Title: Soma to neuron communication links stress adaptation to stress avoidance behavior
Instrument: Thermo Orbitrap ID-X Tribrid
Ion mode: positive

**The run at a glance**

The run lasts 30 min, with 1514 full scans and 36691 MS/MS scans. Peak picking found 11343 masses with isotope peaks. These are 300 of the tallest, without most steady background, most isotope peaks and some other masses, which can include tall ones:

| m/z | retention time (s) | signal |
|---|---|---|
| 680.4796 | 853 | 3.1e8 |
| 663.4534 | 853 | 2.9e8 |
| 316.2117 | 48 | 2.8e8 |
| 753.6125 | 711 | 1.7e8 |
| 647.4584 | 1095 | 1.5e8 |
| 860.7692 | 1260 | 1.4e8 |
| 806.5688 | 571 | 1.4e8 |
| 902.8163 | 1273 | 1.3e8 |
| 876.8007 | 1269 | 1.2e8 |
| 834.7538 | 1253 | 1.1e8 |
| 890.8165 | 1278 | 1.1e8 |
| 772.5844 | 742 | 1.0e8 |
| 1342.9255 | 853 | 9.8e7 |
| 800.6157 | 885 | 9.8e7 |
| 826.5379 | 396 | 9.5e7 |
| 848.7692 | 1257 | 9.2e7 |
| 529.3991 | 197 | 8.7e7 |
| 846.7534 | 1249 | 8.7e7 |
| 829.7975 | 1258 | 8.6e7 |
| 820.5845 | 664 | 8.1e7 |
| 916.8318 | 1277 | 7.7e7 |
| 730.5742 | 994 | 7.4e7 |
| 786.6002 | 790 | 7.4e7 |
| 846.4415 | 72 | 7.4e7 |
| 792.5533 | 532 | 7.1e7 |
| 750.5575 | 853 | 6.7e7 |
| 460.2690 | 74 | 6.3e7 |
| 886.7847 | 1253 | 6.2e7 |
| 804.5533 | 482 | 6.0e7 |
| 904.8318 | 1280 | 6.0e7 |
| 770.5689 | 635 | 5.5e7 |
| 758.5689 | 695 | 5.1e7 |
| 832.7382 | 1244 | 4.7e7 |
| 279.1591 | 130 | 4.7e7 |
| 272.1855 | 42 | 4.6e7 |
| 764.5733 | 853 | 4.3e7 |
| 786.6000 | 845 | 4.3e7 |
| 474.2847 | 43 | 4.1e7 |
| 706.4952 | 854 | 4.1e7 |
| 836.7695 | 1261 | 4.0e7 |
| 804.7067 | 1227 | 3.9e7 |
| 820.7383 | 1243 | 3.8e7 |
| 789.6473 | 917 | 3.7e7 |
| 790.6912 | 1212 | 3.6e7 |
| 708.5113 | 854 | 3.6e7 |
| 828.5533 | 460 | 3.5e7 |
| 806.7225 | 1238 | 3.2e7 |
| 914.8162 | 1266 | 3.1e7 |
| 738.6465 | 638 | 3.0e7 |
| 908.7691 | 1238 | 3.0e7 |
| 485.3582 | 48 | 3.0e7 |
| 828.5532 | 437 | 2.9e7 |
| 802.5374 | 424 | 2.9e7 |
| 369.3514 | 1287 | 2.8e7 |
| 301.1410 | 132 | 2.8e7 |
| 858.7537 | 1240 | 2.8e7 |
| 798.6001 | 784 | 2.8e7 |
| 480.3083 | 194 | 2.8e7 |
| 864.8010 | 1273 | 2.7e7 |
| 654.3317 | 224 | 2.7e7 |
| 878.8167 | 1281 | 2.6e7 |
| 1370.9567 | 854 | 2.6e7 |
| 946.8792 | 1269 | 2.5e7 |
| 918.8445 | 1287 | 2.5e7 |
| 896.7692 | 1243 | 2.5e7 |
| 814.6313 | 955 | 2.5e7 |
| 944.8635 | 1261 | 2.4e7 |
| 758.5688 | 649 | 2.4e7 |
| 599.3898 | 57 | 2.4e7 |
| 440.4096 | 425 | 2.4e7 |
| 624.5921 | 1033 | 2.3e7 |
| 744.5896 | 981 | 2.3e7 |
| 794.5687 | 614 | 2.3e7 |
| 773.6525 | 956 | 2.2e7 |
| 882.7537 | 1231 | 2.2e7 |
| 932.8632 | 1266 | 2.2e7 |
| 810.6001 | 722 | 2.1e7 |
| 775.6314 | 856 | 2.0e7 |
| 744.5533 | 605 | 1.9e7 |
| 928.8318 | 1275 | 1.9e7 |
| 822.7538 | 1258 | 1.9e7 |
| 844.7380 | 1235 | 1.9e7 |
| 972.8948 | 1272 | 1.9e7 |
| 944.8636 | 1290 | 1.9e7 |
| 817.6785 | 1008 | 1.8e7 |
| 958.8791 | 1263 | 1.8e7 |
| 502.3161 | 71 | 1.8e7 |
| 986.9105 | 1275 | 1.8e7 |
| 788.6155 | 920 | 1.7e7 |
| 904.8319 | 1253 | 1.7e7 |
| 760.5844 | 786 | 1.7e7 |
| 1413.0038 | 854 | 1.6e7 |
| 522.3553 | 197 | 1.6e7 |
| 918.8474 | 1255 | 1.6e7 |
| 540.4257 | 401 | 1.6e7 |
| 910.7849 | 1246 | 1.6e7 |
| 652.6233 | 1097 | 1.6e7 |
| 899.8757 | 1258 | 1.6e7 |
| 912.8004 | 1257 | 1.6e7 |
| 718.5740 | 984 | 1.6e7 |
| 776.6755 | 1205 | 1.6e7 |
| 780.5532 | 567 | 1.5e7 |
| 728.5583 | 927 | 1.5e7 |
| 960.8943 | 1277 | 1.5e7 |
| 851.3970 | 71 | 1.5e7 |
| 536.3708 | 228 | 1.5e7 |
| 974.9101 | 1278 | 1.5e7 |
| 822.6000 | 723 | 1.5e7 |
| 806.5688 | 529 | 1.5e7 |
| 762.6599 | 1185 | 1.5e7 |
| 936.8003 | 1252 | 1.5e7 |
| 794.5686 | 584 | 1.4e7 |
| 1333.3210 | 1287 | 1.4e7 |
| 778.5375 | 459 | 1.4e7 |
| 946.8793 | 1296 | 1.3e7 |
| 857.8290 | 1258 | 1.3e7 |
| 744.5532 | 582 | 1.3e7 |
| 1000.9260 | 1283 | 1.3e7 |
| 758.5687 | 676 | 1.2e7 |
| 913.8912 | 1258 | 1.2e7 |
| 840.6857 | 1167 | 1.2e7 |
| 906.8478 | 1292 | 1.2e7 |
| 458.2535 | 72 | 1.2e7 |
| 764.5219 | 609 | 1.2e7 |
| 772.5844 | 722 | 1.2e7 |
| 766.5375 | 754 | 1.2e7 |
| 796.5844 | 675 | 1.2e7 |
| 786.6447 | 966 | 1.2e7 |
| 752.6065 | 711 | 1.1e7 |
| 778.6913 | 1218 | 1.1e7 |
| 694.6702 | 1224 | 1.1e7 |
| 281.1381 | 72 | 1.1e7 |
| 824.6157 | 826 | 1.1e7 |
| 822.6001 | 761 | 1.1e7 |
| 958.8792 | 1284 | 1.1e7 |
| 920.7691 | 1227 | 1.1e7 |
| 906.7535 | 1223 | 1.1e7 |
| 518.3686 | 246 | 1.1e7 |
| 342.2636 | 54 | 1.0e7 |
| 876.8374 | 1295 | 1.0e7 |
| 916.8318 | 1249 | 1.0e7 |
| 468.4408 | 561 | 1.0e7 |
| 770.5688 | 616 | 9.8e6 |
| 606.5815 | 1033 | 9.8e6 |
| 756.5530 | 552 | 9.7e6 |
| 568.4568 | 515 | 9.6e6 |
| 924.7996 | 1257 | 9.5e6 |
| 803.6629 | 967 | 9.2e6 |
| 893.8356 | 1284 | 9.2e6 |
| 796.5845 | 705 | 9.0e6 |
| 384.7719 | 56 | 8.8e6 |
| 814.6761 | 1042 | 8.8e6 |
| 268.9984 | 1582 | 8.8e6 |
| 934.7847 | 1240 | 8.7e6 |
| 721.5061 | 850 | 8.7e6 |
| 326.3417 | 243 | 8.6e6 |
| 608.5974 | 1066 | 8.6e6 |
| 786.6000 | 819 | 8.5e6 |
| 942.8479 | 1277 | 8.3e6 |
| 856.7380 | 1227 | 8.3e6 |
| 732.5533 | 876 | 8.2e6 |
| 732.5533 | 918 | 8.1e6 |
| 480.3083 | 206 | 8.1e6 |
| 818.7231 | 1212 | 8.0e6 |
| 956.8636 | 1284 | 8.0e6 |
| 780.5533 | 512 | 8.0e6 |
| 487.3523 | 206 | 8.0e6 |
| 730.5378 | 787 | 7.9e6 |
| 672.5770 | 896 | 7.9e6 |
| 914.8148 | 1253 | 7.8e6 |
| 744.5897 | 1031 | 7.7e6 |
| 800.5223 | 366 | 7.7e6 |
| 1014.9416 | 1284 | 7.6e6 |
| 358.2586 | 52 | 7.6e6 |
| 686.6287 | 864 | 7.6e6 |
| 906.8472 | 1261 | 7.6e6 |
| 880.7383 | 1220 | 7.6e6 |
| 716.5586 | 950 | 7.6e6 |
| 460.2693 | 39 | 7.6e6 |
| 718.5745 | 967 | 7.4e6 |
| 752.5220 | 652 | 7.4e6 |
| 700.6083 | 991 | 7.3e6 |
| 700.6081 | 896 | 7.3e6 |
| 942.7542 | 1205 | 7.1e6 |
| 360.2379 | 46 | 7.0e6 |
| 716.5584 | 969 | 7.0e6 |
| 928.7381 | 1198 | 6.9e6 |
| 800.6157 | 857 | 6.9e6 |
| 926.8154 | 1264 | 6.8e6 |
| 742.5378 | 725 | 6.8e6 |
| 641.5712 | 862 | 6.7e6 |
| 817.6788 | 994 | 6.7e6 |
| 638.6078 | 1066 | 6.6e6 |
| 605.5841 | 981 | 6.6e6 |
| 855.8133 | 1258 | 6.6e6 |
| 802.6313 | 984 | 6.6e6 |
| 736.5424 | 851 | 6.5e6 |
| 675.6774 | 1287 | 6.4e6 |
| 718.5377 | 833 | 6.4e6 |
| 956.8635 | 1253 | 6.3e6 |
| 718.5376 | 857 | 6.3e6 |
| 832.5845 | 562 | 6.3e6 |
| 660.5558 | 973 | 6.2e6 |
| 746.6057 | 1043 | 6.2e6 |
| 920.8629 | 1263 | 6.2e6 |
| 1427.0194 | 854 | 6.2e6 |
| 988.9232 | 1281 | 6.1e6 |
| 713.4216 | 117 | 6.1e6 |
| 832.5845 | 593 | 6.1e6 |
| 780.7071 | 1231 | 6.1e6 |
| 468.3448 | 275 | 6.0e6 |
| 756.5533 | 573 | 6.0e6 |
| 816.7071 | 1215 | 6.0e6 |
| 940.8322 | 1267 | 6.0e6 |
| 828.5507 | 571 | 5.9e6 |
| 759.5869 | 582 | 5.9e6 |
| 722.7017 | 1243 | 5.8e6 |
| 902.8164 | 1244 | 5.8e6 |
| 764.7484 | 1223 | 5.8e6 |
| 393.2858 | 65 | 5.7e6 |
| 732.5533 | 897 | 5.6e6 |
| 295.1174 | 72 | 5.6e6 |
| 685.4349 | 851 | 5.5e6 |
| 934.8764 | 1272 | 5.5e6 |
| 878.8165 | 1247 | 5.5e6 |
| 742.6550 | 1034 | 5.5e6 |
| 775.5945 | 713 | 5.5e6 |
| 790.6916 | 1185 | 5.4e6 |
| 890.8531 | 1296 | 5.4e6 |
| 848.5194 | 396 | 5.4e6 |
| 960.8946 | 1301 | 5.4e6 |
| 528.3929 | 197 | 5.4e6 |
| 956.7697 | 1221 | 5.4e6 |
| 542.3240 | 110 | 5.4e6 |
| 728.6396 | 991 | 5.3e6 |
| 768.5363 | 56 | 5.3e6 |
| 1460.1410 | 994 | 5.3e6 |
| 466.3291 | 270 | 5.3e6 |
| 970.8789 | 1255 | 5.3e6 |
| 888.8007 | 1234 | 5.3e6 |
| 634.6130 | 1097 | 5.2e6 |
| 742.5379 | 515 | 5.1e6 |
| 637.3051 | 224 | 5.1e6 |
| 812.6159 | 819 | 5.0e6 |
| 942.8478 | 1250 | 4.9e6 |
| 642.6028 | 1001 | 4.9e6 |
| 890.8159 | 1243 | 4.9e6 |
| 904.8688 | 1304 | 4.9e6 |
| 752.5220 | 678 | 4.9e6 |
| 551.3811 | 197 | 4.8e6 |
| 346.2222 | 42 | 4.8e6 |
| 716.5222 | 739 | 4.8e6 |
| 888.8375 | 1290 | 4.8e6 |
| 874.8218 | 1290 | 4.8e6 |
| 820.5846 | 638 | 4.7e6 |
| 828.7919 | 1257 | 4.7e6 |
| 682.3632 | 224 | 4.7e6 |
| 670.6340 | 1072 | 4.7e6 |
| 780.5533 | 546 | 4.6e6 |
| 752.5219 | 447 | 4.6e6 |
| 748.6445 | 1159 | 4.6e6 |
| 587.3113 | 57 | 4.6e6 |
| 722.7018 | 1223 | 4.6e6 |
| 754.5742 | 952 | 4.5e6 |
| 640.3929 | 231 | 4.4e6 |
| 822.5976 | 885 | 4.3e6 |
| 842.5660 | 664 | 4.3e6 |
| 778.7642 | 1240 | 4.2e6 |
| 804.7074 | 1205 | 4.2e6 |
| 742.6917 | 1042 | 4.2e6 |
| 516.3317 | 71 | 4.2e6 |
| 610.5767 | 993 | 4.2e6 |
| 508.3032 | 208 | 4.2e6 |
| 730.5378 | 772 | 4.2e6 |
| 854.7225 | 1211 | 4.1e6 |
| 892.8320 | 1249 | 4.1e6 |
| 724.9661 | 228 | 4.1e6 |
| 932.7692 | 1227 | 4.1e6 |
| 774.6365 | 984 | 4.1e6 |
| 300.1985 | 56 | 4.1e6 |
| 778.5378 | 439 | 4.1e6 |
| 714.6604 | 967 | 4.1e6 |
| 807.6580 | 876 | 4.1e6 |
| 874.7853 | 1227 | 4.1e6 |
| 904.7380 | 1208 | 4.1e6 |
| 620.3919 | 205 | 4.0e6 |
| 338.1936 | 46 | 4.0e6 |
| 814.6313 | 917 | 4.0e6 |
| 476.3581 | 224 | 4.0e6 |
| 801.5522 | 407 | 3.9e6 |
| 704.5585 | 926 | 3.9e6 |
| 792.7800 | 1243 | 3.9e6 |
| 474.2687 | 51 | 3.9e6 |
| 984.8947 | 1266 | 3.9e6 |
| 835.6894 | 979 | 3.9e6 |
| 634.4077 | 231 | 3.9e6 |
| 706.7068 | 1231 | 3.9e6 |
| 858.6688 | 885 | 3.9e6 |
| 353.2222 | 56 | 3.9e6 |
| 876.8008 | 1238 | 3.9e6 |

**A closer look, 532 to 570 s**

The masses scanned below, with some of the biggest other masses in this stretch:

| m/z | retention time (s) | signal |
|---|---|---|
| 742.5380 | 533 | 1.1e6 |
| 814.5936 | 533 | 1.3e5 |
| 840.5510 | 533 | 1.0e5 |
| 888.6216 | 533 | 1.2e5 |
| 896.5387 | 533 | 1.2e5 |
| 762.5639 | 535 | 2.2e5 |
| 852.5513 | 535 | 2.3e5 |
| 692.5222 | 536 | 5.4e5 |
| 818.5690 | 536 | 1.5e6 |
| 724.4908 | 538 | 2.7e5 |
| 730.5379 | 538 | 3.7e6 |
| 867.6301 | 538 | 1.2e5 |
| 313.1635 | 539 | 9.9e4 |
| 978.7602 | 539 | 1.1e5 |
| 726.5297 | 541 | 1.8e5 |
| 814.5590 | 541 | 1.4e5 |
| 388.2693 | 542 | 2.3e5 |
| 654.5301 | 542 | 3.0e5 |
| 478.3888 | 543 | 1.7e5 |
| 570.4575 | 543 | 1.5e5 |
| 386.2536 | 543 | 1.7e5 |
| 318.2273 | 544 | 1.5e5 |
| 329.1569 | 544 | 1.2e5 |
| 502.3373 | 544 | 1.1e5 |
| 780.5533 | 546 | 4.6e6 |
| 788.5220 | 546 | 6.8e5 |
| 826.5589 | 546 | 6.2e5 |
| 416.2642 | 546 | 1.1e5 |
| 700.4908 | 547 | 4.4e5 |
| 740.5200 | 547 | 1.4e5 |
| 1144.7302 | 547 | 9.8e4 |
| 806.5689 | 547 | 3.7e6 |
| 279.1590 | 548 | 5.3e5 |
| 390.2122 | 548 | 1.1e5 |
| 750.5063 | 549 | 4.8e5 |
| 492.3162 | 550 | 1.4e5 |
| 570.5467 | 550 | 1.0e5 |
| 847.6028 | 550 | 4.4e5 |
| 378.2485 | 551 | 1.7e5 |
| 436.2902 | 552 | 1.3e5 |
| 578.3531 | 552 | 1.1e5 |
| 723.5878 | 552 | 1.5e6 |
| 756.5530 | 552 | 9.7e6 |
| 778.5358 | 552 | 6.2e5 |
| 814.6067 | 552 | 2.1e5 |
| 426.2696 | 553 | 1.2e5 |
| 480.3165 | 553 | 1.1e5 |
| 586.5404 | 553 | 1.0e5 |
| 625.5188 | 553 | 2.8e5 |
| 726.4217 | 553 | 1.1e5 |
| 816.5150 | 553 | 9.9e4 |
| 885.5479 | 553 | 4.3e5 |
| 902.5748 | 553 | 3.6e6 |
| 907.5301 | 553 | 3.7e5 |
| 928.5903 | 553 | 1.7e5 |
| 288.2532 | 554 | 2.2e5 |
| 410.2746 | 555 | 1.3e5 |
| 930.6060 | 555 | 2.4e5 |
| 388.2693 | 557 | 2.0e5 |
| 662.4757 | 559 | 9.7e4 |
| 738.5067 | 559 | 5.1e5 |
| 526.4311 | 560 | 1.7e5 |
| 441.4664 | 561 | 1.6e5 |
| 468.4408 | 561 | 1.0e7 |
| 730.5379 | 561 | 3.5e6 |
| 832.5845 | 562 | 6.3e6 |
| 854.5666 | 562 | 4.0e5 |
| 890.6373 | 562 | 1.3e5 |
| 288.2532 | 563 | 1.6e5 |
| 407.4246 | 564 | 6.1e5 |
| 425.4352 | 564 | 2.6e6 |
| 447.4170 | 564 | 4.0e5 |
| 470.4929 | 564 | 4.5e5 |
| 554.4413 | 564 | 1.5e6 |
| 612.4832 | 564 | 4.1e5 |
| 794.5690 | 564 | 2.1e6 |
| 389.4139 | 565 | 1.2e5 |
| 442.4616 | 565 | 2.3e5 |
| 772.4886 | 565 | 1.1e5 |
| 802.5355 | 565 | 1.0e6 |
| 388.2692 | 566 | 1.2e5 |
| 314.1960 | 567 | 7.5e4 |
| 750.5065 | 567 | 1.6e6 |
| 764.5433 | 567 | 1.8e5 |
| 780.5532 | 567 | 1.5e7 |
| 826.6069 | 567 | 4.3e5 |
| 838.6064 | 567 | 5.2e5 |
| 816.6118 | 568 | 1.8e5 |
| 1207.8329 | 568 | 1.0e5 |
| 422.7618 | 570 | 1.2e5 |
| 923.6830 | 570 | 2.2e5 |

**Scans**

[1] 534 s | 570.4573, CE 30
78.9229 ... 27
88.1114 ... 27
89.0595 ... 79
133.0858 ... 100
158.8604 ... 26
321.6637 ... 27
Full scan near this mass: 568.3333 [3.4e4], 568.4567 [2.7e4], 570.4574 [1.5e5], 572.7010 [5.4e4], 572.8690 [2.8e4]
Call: Best ion formula, uncertain: C29H64NO9+. (p = 0.55).
Assigned peaks: 89.0595: C4H9O2+ | 133.0858: C6H13O3+

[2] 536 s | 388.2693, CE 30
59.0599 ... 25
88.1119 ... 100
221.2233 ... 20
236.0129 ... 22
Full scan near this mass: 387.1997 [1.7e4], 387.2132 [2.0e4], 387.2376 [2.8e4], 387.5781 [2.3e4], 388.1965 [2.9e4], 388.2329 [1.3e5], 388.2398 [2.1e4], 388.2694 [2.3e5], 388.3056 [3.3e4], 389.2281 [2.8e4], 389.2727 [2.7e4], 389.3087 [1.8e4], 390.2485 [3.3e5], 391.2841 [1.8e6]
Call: Best ion formula, uncertain: C20H38NO6+. This scan alone may not settle the call. (p = 0.77) The spectrum may be mixed.
Assigned peaks: 88.1119: C5H14N+

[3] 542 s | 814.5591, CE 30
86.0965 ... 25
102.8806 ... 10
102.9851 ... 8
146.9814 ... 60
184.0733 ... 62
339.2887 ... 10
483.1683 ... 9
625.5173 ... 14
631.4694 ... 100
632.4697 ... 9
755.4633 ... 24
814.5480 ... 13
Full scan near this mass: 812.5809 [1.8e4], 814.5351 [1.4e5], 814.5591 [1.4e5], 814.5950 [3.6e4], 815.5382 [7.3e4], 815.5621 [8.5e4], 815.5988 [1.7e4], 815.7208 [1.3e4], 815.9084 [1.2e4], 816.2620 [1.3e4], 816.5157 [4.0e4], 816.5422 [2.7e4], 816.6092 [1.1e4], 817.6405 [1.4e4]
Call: Tentatively the lipid PC 36:4;O2 (C44H80NO10P, [M+H]+). (p = 0.64) The spectrum may be mixed.
Assigned peaks: 86.0965: C5H12N+ | 184.0733: C5H15NO4P+ | 339.2887: C21H39O3+

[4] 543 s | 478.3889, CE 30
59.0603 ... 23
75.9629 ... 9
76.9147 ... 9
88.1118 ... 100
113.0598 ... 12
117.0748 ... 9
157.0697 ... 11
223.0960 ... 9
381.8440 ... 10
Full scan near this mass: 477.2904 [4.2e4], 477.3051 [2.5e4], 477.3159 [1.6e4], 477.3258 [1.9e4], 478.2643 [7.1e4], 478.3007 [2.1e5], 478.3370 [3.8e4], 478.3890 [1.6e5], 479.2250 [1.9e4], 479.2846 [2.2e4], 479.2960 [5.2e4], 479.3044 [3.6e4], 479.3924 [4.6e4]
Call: Best ion formula, uncertain: C29H52NO4+. (p = 0.65) The spectrum may be mixed.
Assigned peaks: 88.1118: C5H14N+ | 113.0598: C6H9O2+ | 223.0960: C12H15O4+

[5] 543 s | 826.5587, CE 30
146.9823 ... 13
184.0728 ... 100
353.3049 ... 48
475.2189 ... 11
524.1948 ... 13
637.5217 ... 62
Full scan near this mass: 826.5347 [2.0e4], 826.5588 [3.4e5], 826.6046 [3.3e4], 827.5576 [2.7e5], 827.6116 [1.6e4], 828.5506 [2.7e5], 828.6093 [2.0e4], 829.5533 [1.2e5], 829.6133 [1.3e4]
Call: Best ion formula, uncertain: C45H81NO10P+. (p = 0.72). Class: Glycerophospholipids. This scan alone may not settle the call.
Assigned peaks: 184.0728: C5H15NO4P+ | 353.3049: C22H41O3+
Structure candidates for C45H80NO10P [M+H]+, most likely first: CCCCCCCCCCCCCCCCC(=O)OCC(COP(=O)([O-])OCC[N+](C)(C)C)OC(=O)CCCC=CCC1C=CC(=O)C1C=CC(O)CCCCC (8%) | CCCCCCCCCCCCCCCCC(=O)OC(COC(=O)CCCC=CCC1C=CC(=O)C1C=CC(O)CCCCC)COP(=O)([O-])OCC[N+](C)(C)C (4%) | none of these (88%)

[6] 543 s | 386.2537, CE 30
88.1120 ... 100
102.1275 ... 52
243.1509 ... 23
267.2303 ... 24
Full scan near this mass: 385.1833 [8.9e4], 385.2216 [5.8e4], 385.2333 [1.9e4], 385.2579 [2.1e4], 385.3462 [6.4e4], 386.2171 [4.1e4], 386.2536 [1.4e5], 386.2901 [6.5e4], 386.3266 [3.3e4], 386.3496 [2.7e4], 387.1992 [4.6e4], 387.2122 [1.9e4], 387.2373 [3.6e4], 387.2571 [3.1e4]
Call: Best ion formula, uncertain: C20H36NO6+. (p = 0.61) The spectrum may be mixed.
Assigned peaks: 88.1120: C5H14N+ | 102.1275: C6H16N+

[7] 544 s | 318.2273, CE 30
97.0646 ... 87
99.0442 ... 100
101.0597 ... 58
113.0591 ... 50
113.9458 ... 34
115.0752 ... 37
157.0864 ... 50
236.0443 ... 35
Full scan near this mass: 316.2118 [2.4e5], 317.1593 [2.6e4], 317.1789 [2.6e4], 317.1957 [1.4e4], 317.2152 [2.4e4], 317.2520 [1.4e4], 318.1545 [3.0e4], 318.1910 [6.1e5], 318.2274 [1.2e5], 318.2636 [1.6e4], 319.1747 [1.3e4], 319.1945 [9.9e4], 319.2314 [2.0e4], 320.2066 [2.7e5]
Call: Best ion formula, uncertain: C16H32NO5+. (p = 0.83) The spectrum may be mixed.
Assigned peaks: 97.0646: C6H9O+ | 99.0442: C5H7O2+ | 101.0597: C5H9O2+ | 113.0591: C6H9O2+ | 115.0752: C6H11O2+ | 157.0864: C8H13O3+

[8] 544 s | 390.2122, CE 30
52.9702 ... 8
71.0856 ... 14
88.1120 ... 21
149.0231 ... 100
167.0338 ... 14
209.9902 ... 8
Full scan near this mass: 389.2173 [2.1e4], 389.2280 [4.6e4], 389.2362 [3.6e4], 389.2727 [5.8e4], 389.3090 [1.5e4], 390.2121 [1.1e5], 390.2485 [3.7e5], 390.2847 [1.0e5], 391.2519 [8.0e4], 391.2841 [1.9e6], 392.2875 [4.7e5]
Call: By mass alone: 88.1120 C5H14N+, 71.0856 C5H11+. The spectrum may be mixed.

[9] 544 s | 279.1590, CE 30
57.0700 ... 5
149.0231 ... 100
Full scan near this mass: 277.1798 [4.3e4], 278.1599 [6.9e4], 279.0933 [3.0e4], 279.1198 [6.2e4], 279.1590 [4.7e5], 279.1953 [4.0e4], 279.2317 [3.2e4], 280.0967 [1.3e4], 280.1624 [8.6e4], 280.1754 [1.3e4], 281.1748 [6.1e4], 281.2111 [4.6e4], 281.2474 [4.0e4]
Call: Composition C16H23O4+; not identified further. (p = 0.98). Class: Benzene and substituted derivatives. This scan alone may not settle the call.
Assigned peaks: 57.0700: C4H9+ | 149.0231: C8H5O3+
Structure candidates for C16H22O4 [M+H]+, most likely first: Dibutyl phthalate, CCCCOC(=O)c1ccccc1C(=O)OCCCC (29%) | Diisobutyl phthalate, CC(C)COC(=O)c1ccccc1C(=O)OCC(C)C (8%) | Octyl hydrogen phthalate, CCCCCCCCOC(=O)c1ccccc1C(=O)O (6%) | none of these (57%)

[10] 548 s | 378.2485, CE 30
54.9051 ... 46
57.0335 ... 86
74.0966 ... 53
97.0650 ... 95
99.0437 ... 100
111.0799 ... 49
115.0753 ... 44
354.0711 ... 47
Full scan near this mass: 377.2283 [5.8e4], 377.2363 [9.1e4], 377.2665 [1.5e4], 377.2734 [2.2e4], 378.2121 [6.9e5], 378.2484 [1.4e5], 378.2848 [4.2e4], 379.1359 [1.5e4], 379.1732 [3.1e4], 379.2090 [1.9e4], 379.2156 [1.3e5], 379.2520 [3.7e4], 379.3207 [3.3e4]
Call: Composition C18H36NO7+; not identified further. (p = 0.90).
Assigned peaks: 57.0335: C3H5O+ | 97.0650: C6H9O+ | 99.0437: C5H7O2+ | 111.0799: C7H11O+ | 115.0753: C6H11O2+

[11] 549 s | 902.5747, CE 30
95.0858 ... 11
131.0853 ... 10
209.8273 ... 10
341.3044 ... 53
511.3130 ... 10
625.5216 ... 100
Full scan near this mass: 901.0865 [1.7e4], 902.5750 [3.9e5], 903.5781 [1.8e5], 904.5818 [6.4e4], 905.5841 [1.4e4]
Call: Composition C47H85NO13P+; not identified further. (p = 0.97). Class: Glycerophospholipids.
Assigned peaks: 95.0858: C7H11+ | 131.0853: C10H11+ | 341.3044: C21H41O3+ | 511.3130: C27H45NO8+• | 625.5216: C44H67NO+•

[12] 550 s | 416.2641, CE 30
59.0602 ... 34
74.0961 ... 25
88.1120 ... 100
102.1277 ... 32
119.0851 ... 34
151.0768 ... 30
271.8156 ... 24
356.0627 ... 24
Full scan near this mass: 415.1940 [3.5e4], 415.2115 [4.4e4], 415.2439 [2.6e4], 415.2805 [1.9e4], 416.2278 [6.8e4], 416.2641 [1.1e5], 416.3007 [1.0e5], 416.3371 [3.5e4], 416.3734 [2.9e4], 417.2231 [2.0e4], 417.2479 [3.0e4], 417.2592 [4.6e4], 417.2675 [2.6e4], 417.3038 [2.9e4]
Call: By mass alone: 119.0851 C9H11+, 102.1277 C6H16N+, 88.1120 C5H14N+, 74.0961 C4H12N+, 59.0602 C2H7N2+. The spectrum may be mixed.

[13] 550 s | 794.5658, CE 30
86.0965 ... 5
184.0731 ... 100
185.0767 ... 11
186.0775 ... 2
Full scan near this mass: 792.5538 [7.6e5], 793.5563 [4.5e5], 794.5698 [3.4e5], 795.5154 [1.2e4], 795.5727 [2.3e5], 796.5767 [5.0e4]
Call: C45H81NO8P+; most likely C45H80NO8P as [M+H]+. No structure assigned. (p = 0.99). Class: Glycerophospholipids.
Assigned peaks: 86.0965: C5H12N+ | 184.0731: C5H15NO4P+

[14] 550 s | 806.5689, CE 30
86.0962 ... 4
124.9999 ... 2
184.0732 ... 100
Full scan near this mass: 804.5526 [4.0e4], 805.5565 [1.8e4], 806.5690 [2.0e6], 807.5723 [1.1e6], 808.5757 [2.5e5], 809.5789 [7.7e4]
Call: Lipid PC 38:6 (C46H80NO8P, [M+H]+); chains and positions are not fixed. (p = 0.96).
Assigned peaks: 184.0732: C5H15NO4P+

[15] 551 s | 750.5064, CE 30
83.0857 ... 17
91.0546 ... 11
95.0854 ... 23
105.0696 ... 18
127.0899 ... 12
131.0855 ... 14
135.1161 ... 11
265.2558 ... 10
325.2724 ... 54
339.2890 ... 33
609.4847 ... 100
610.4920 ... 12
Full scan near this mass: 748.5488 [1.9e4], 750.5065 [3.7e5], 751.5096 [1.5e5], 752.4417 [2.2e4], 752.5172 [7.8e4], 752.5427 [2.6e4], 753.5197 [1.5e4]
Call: PE 37:6, C42H72NO8P, [M+H]+; phosphatidylethanolamine by its class-specific fragments. Sum composition; the individual chains are not resolved.
Assigned peaks: 83.0857: C6H11+ | 91.0546: C7H7+ | 95.0854: C7H11+ | 105.0696: C8H9+ | 131.0855: C10H11+ | 135.1161: C10H15+ | 325.2724: C20H37O3+ | 339.2890: C21H39O3+

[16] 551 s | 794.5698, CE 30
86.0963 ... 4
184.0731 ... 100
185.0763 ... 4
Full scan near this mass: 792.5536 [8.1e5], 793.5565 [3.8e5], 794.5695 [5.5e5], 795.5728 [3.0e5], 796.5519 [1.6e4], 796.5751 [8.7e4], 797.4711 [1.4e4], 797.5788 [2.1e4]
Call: C45H81NO8P+; most likely C45H80NO8P as [M+H]+. No structure assigned. (p = 1.00). Class: Glycerophospholipids.
Assigned peaks: 86.0963: C5H12N+ | 184.0731: C5H15NO4P+

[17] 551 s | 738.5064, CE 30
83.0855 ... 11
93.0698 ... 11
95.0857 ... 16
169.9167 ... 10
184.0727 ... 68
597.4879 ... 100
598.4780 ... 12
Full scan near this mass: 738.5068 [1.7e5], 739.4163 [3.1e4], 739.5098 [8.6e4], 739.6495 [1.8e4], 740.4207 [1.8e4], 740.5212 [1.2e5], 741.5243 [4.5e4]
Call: Composition C41H73NO8P+; not identified further. (p = 0.99). Class: Glycerophospholipids.
Assigned peaks: 83.0855: C6H11+ | 93.0698: C7H9+ | 95.0857: C7H11+ | 184.0727: C5H15NO4P+ | 597.4879: C39H65O4+

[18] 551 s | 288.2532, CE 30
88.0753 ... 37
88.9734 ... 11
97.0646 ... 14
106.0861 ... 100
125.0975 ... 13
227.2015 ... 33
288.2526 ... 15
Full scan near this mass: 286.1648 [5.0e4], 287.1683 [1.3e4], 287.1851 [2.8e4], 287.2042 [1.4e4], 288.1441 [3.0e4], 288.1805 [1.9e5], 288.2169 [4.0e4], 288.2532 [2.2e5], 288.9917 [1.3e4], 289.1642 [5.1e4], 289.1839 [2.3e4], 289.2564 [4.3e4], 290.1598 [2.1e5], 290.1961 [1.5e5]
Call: [M+H]+ of C16H33NO3: Lauryl diethanolamide, CCCCCCCCCCCC(=O)N(CCO)CCO, or an isomer much like it. (p = 0.97). Class: Fatty Acyls.
Assigned peaks: 88.0753: C4H10NO+ | 97.0646: C6H9O+ | 106.0861: C4H12NO2+ | 288.2526: precursor
Structure candidates for C16H33NO3 [M+H]+, most likely first: Lauryl diethanolamide, CCCCCCCCCCCC(=O)N(CCO)CCO (16%) | none of these (84%)

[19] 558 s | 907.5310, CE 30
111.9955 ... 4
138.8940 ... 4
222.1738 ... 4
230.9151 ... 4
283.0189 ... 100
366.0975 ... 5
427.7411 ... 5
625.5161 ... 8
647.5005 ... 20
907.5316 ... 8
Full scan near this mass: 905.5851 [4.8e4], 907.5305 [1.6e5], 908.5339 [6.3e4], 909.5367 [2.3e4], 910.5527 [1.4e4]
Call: Appears at about the same time as scan 11, and the two masses fit one molecule, C47H81O13P, as [M+NH4]+ there and [M+Na]+ here. That would make the ion C47H81NaO13P+.
Assigned peaks: 283.0189: C6H13NaO9P+ | 907.5316: precursor

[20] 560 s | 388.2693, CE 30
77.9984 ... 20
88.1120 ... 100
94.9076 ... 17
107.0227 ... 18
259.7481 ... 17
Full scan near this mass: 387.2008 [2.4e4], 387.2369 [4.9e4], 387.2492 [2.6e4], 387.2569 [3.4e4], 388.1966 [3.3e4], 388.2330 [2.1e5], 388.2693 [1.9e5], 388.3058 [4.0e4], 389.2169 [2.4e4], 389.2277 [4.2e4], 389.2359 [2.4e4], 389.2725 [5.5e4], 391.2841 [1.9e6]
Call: Composition C20H38NO6+; not identified further. This ion alone may not settle the call. (p = 0.92).
Assigned peaks: 88.1120: C5H14N+

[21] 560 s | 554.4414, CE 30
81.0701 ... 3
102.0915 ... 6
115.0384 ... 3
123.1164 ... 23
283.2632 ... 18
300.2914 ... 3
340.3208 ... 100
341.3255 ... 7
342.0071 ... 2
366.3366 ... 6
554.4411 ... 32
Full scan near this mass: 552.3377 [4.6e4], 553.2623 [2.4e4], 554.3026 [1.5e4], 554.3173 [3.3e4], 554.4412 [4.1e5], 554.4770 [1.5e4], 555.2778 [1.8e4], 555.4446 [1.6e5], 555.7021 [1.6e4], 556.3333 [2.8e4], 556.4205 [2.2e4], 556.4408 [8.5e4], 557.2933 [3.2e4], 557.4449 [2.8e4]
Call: Composition C32H60NO6+; not identified further. (p = 0.96). Class: Fatty Acyls.
Assigned peaks: 102.0915: C5H12NO+ | 123.1164: C9H15+ | 283.2632: C18H35O2+ | 340.3208: C21H42NO2+ | 366.3366: C23H44NO2+ | 554.4411: precursor

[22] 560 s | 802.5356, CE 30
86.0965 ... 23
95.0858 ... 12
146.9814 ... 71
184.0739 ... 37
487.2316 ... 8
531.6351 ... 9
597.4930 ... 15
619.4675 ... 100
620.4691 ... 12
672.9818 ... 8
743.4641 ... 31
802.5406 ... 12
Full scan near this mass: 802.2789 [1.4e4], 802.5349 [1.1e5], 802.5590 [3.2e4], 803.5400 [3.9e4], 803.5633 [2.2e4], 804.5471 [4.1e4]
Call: C44H78NNaO8P+; most likely C44H78NO8P as [M+Na]+. No structure assigned. (p = 0.95). Class: Glycerophospholipids.
Assigned peaks: 86.0965: C5H12N+ | 95.0858: C7H11+ | 146.9814: C2H5NaO4P+ | 802.5406: precursor

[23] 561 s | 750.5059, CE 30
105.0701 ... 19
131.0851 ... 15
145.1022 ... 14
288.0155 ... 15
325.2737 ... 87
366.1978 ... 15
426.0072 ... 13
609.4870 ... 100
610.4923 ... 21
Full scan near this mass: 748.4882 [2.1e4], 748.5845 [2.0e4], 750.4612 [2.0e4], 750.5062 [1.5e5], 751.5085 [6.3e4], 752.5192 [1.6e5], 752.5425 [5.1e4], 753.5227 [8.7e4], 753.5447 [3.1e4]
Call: Lipid: PE 37:6 (C42H72NO8P, [M+H]+). Only the total of carbons and double bonds is known.
Assigned peaks: 105.0701: C8H9+ | 131.0851: C10H11+ | 325.2737: C20H37O3+ | 609.4870: C40H65O4+

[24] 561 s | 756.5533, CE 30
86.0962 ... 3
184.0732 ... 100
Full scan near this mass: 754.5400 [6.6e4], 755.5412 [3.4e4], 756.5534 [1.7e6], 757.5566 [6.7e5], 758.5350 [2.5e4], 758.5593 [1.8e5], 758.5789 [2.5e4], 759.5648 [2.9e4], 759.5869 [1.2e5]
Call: C42H79NO8P+; most likely C42H78NO8P as [M+H]+. No structure assigned. (p = 0.98). Class: Glycerophospholipids.
Assigned peaks: 184.0732: C5H15NO4P+

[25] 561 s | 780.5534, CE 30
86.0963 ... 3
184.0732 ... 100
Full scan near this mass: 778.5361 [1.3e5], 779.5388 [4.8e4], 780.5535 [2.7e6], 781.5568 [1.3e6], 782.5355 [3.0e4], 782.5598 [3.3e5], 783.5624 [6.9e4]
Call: Elutes with scan 22, and together they fit one molecule, C44H78NO8P, as [M+Na]+ there and [M+H]+ here. The ion is then C44H79NO8P+.
Assigned peaks: 184.0732: C5H15NO4P+

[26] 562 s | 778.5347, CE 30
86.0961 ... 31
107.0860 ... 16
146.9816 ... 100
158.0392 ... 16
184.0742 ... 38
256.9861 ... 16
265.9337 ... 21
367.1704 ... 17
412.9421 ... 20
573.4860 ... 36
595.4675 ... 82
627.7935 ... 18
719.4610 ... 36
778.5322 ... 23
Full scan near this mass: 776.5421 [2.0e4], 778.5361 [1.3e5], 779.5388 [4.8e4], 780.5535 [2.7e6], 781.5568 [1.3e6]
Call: C42H78NNaO8P+; most likely C42H78NO8P as [M+Na]+. No structure assigned. (p = 0.92). Class: Glycerophospholipids.
Assigned peaks: 86.0961: C5H12N+ | 107.0860: C8H11+ | 146.9816: C2H5NaO4P+ | 719.4610: C39H69NaO8P+ (loss of C3H9N) | 778.5322: precursor

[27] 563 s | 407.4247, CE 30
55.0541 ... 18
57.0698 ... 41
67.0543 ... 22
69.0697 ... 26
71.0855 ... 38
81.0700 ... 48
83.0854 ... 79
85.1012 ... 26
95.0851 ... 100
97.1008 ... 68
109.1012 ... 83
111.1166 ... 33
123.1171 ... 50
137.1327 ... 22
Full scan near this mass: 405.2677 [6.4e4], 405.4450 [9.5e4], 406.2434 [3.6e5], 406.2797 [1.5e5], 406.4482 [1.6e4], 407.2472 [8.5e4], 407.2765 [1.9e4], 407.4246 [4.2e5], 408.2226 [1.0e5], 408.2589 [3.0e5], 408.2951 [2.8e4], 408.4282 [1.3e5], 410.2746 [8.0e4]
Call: Composition C28H55O+; not identified further. (p = 0.97).
Assigned peaks: 55.0541: C4H7+ | 57.0698: C4H9+ | 67.0543: C5H7+ | 69.0697: C5H9+ | 71.0855: C5H11+ | 81.0700: C6H9+ | 83.0854: C6H11+ | 85.1012: C6H13+ | 95.0851: C7H11+ | 97.1008: C7H13+ | 109.1012: C8H13+ | 111.1166: C8H15+ | 123.1171: C9H15+ | 137.1327: C10H17+
Structure candidates for C28H54O [M+H]+, most likely first: octacosa-19,22-dien-10-ol, CCCCCC=CCC=CCCCCCCCCC(O)CCCCCCCCC (9%) | octacosa-19,22-dien-11-ol, CCCCCC=CCC=CCCCCCCCC(O)CCCCCCCCCC (5%) | CCCCCCCCC=CCCCCCCCCCCCCCCCCC(C)=O (in silico) (3%) | none of these (83%)

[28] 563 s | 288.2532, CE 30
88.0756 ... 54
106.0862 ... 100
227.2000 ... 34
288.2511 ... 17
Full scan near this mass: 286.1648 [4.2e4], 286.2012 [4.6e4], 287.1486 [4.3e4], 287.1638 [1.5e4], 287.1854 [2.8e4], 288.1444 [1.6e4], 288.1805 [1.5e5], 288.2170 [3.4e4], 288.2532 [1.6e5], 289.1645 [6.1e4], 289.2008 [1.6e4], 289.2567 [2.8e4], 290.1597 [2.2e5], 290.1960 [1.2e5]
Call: [M+H]+ of C16H33NO3: Lauryl diethanolamide, CCCCCCCCCCCC(=O)N(CCO)CCO, or an isomer much like it. (p = 0.99). Class: Fatty Acyls.
Assigned peaks: 88.0756: C4H10NO+ | 106.0862: C4H12NO2+ | 227.2000: C14H27O2+ (loss of C2H7NO) | 288.2511: precursor
Structure candidates for C16H33NO3 [M+H]+, most likely first: Lauryl diethanolamide, CCCCCCCCCCCC(=O)N(CCO)CCO (16%) | none of these (84%)

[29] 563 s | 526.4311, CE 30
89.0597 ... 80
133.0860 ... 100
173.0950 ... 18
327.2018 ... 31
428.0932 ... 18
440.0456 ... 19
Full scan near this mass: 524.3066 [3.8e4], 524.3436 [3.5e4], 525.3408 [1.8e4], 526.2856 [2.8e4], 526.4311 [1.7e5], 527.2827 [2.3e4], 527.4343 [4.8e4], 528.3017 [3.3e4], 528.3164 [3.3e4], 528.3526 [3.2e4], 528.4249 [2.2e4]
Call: C27H60NO8+; most likely C27H56O8 as [M+NH4]+. No structure assigned. (p = 0.96). Class: Organooxygen compounds.
Assigned peaks: 173.0950: C12H13O+

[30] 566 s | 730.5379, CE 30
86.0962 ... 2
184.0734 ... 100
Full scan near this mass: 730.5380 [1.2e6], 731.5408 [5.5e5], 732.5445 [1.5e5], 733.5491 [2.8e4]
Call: Composition C40H77NO8P+; not identified further. (p = 1.00). Class: Glycerophospholipids.
Assigned peaks: 184.0734: C5H15NO4P+

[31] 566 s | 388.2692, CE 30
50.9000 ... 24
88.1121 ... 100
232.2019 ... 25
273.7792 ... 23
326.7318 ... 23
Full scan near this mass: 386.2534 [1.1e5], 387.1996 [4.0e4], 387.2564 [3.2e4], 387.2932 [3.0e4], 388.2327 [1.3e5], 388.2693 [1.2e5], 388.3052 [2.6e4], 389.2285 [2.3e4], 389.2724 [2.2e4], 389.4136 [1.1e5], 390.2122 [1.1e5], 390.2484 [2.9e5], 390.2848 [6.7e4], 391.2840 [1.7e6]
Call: Composition C20H38NO6+; not identified further. This ion alone may not settle the call. (p = 0.91).
Assigned peaks: 88.1121: C5H14N+

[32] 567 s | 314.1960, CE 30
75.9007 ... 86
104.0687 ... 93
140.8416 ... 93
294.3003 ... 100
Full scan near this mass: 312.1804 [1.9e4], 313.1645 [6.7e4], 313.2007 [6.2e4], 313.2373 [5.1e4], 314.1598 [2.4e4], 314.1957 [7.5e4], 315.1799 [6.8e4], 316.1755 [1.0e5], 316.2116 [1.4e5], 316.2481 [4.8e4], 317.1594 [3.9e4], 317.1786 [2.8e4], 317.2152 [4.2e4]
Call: Best ion formula, uncertain: C16H28NO5+. This ion alone may not settle the call. Some main peaks are unassigned, so the spectrum may be mixed.

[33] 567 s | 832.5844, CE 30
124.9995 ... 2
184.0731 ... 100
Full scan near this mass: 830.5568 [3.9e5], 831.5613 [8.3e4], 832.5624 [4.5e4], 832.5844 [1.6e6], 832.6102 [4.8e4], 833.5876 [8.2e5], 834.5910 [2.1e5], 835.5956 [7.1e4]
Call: C48H83NO8P+; most likely C48H82NO8P as [M+H]+. No structure assigned. (p = 0.99). Class: Glycerophospholipids.
Assigned peaks: 184.0731: C5H15NO4P+

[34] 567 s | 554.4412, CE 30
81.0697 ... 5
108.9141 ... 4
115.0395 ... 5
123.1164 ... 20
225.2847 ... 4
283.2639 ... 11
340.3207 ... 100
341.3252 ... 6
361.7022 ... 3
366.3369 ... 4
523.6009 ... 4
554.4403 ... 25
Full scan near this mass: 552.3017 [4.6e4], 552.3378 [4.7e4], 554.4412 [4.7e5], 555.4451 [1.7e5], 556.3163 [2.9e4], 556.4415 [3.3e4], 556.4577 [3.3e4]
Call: Composition C32H60NO6+; not identified further. (p = 0.96). Class: Fatty Acyls.
Assigned peaks: 81.0697: C6H9+ | 115.0395: C5H7O3+ | 123.1164: C9H15+ | 340.3207: C21H42NO2+ | 554.4403: precursor

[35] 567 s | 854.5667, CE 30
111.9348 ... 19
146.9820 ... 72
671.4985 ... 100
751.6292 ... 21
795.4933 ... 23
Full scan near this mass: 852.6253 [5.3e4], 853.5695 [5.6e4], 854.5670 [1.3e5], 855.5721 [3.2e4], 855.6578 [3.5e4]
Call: Appears at about the same time as scan 33, and the two masses fit one molecule, C48H82NO8P, as [M+H]+ there and [M+Na]+ here. Lipid PC 40:7 (C48H82NO8P, [M+Na]+); chains and positions are not fixed. This ion alone may not settle the call. (p = 0.92).
Assigned peaks: 146.9820: C2H5NaO4P+ | 795.4933: C45H73NaO8P+ (loss of C3H9N)

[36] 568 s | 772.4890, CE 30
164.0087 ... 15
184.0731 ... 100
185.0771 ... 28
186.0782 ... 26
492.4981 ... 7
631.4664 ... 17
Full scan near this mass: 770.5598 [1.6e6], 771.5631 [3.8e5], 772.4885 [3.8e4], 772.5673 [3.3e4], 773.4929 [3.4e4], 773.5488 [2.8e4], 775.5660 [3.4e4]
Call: Comes out with scan 23, and the two masses fit one molecule, C42H72NO8P, as [M+H]+ there and [M+Na]+ here. So this ion is probably C42H72NNaO8P+.
Assigned peaks: 164.0087: C2H8NNaO4P+

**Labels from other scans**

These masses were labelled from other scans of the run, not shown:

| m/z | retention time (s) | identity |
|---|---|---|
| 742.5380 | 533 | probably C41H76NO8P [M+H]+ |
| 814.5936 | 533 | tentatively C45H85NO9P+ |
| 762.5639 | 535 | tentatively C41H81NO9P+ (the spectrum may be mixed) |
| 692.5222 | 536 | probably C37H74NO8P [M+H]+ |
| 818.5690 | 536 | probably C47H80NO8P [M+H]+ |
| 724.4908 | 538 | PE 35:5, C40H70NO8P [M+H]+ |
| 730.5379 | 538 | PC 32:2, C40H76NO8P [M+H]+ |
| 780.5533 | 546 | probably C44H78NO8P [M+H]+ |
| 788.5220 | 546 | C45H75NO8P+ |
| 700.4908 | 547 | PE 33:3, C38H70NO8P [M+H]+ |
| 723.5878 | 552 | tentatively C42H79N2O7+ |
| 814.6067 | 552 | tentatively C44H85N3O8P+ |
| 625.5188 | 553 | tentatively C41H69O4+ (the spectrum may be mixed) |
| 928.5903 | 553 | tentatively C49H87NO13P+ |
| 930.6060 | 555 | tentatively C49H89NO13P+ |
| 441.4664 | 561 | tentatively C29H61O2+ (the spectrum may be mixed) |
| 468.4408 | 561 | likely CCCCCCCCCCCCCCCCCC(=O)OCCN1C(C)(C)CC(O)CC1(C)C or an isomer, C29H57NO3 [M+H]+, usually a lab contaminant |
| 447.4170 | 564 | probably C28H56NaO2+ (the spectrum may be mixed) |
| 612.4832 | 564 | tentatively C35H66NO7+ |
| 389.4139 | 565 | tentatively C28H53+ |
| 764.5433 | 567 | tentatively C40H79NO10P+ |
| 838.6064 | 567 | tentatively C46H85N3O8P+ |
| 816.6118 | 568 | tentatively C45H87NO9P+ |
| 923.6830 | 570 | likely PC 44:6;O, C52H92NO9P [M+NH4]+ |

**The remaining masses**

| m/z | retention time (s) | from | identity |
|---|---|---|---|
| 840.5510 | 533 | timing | probably [M+Na]+ of the molecule that gives 818.5690 (C47H80NO8P) |
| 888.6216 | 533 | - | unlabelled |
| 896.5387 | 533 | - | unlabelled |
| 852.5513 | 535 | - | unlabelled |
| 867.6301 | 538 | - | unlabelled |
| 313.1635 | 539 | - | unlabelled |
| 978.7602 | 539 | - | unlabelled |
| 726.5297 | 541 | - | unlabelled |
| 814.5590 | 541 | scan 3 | tentatively PC 36:4;O2, C44H80NO10P [M+H]+ (the spectrum may be mixed) |
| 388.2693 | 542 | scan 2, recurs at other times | tentatively C20H38NO6+ (the spectrum may be mixed) (perhaps background, or a peak's tail) |
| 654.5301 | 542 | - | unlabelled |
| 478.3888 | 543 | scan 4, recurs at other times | tentatively C29H52NO4+ (the spectrum may be mixed) (perhaps background, or a peak's tail) |
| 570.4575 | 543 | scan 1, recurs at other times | tentatively C29H64NO9+ (perhaps background, or a peak's tail) |
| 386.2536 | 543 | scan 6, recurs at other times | tentatively C20H36NO6+ (the spectrum may be mixed) (perhaps background, or a peak's tail) |
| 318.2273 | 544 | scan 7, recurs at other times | tentatively C16H32NO5+ (the spectrum may be mixed) (perhaps background, or a peak's tail) |
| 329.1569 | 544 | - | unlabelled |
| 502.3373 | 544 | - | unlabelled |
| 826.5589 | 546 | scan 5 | tentatively C45H81NO10P+ |
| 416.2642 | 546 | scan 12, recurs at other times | unlabelled (perhaps background, or a peak's tail) |
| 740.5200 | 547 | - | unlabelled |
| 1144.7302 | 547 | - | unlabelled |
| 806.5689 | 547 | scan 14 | PC 38:6, C46H80NO8P [M+H]+ |
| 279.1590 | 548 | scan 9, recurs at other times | probably C16H23O4+ (perhaps background, or a peak's tail) |
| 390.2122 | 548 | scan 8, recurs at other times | unlabelled (perhaps background, or a peak's tail) |
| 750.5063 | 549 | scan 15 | PE 37:6, C42H72NO8P [M+H]+ |
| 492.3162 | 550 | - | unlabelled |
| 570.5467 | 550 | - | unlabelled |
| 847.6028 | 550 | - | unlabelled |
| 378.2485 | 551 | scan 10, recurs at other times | C18H36NO7+ (perhaps background, or a peak's tail) |
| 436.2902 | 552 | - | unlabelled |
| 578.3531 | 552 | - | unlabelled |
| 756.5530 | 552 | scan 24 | probably C42H78NO8P [M+H]+ |
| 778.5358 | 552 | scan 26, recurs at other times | probably C42H78NO8P [M+Na]+ (perhaps background, or a peak's tail) |
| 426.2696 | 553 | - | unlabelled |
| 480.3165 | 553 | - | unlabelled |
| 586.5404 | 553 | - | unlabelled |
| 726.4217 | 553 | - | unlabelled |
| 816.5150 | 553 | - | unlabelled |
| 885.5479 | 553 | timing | probably [M+H]+ of the molecule that gives 907.5301 (C47H81O13P) |
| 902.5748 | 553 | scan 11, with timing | probably [M+NH4]+ of the molecule that gives 907.5301 (C47H81O13P) |
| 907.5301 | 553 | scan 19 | probably C47H81O13P [M+Na]+ |
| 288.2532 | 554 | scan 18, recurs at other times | Lauryl diethanolamide or an isomer, C16H33NO3 [M+H]+, usually a lab contaminant (perhaps background, or a peak's tail) |
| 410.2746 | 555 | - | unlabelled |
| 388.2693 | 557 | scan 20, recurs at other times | probably C20H38NO6+ (perhaps background, or a peak's tail) |
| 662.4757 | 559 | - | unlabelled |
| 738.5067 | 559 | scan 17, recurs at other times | C41H73NO8P+ (perhaps background, or a peak's tail) |
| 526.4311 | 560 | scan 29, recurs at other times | probably C27H56O8 [M+NH4]+ (perhaps background, or a peak's tail) |
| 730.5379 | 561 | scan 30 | C40H77NO8P+ |
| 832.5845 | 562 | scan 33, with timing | probably [M+H]+ of the molecule that gives 854.5666 (likely PC 40:7) |
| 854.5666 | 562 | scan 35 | likely PC 40:7, C48H82NO8P [M+Na]+ |
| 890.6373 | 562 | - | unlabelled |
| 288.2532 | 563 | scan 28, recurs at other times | Lauryl diethanolamide or an isomer, C16H33NO3 [M+H]+, usually a lab contaminant (perhaps background, or a peak's tail) |
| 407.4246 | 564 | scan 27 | C28H55O+ |
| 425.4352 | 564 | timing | probably [M+H]+ of the molecule that gives 447.4170 (C28H56O2) |
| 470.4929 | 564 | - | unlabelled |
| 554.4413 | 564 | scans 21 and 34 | C32H60NO6+ |
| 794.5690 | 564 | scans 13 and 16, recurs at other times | probably C45H80NO8P [M+H]+ (perhaps background, or a peak's tail) |
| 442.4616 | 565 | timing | probably [M+NH4]+ of the molecule that gives 447.4170 (C28H56O2) |
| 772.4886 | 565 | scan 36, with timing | probably [M+Na]+ of the molecule that gives 750.5065 (PE 37:6) |
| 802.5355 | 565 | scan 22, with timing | probably [M+Na]+ of the molecule that gives 780.5532 (C44H78NO8P) |
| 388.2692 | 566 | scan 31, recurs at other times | probably C20H38NO6+ (perhaps background, or a peak's tail) |
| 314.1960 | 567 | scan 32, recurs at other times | tentatively C16H28NO5+ (the spectrum may be mixed) (perhaps background, or a peak's tail) |
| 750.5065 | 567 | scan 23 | PE 37:6, C42H72NO8P [M+H]+ |
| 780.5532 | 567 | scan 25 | probably C44H78NO8P [M+H]+ |
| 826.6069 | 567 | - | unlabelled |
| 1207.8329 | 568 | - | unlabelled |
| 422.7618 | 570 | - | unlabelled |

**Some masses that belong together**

- At 536 s, 2 masses probably come from one molecule, C47H80NO8P: 818.5690 [M+H]+ and 840.5510 [M+Na]+.
- At 553 s, 3 masses probably come from one molecule, C47H81O13P: 907.5301 [M+Na]+, 885.5479 [M+H]+ and 902.5748 [M+NH4]+.
- At 562 s, 2 masses probably come from one molecule, likely PC 40:7 (C48H82NO8P): 854.5666 [M+Na]+ and 832.5845 [M+H]+.
- At 564 s, 3 masses probably come from one molecule, C28H56O2: 447.4170 [M+Na]+, 425.4352 [M+H]+ and 442.4616 [M+NH4]+.
- At 567 s, 2 masses probably come from one molecule, PE 37:6 (C42H72NO8P): 750.5065 [M+H]+ and 772.4886 [M+Na]+.
- At 567 s, 2 masses probably come from one molecule, C44H78NO8P: 780.5532 [M+H]+ and 802.5355 [M+Na]+.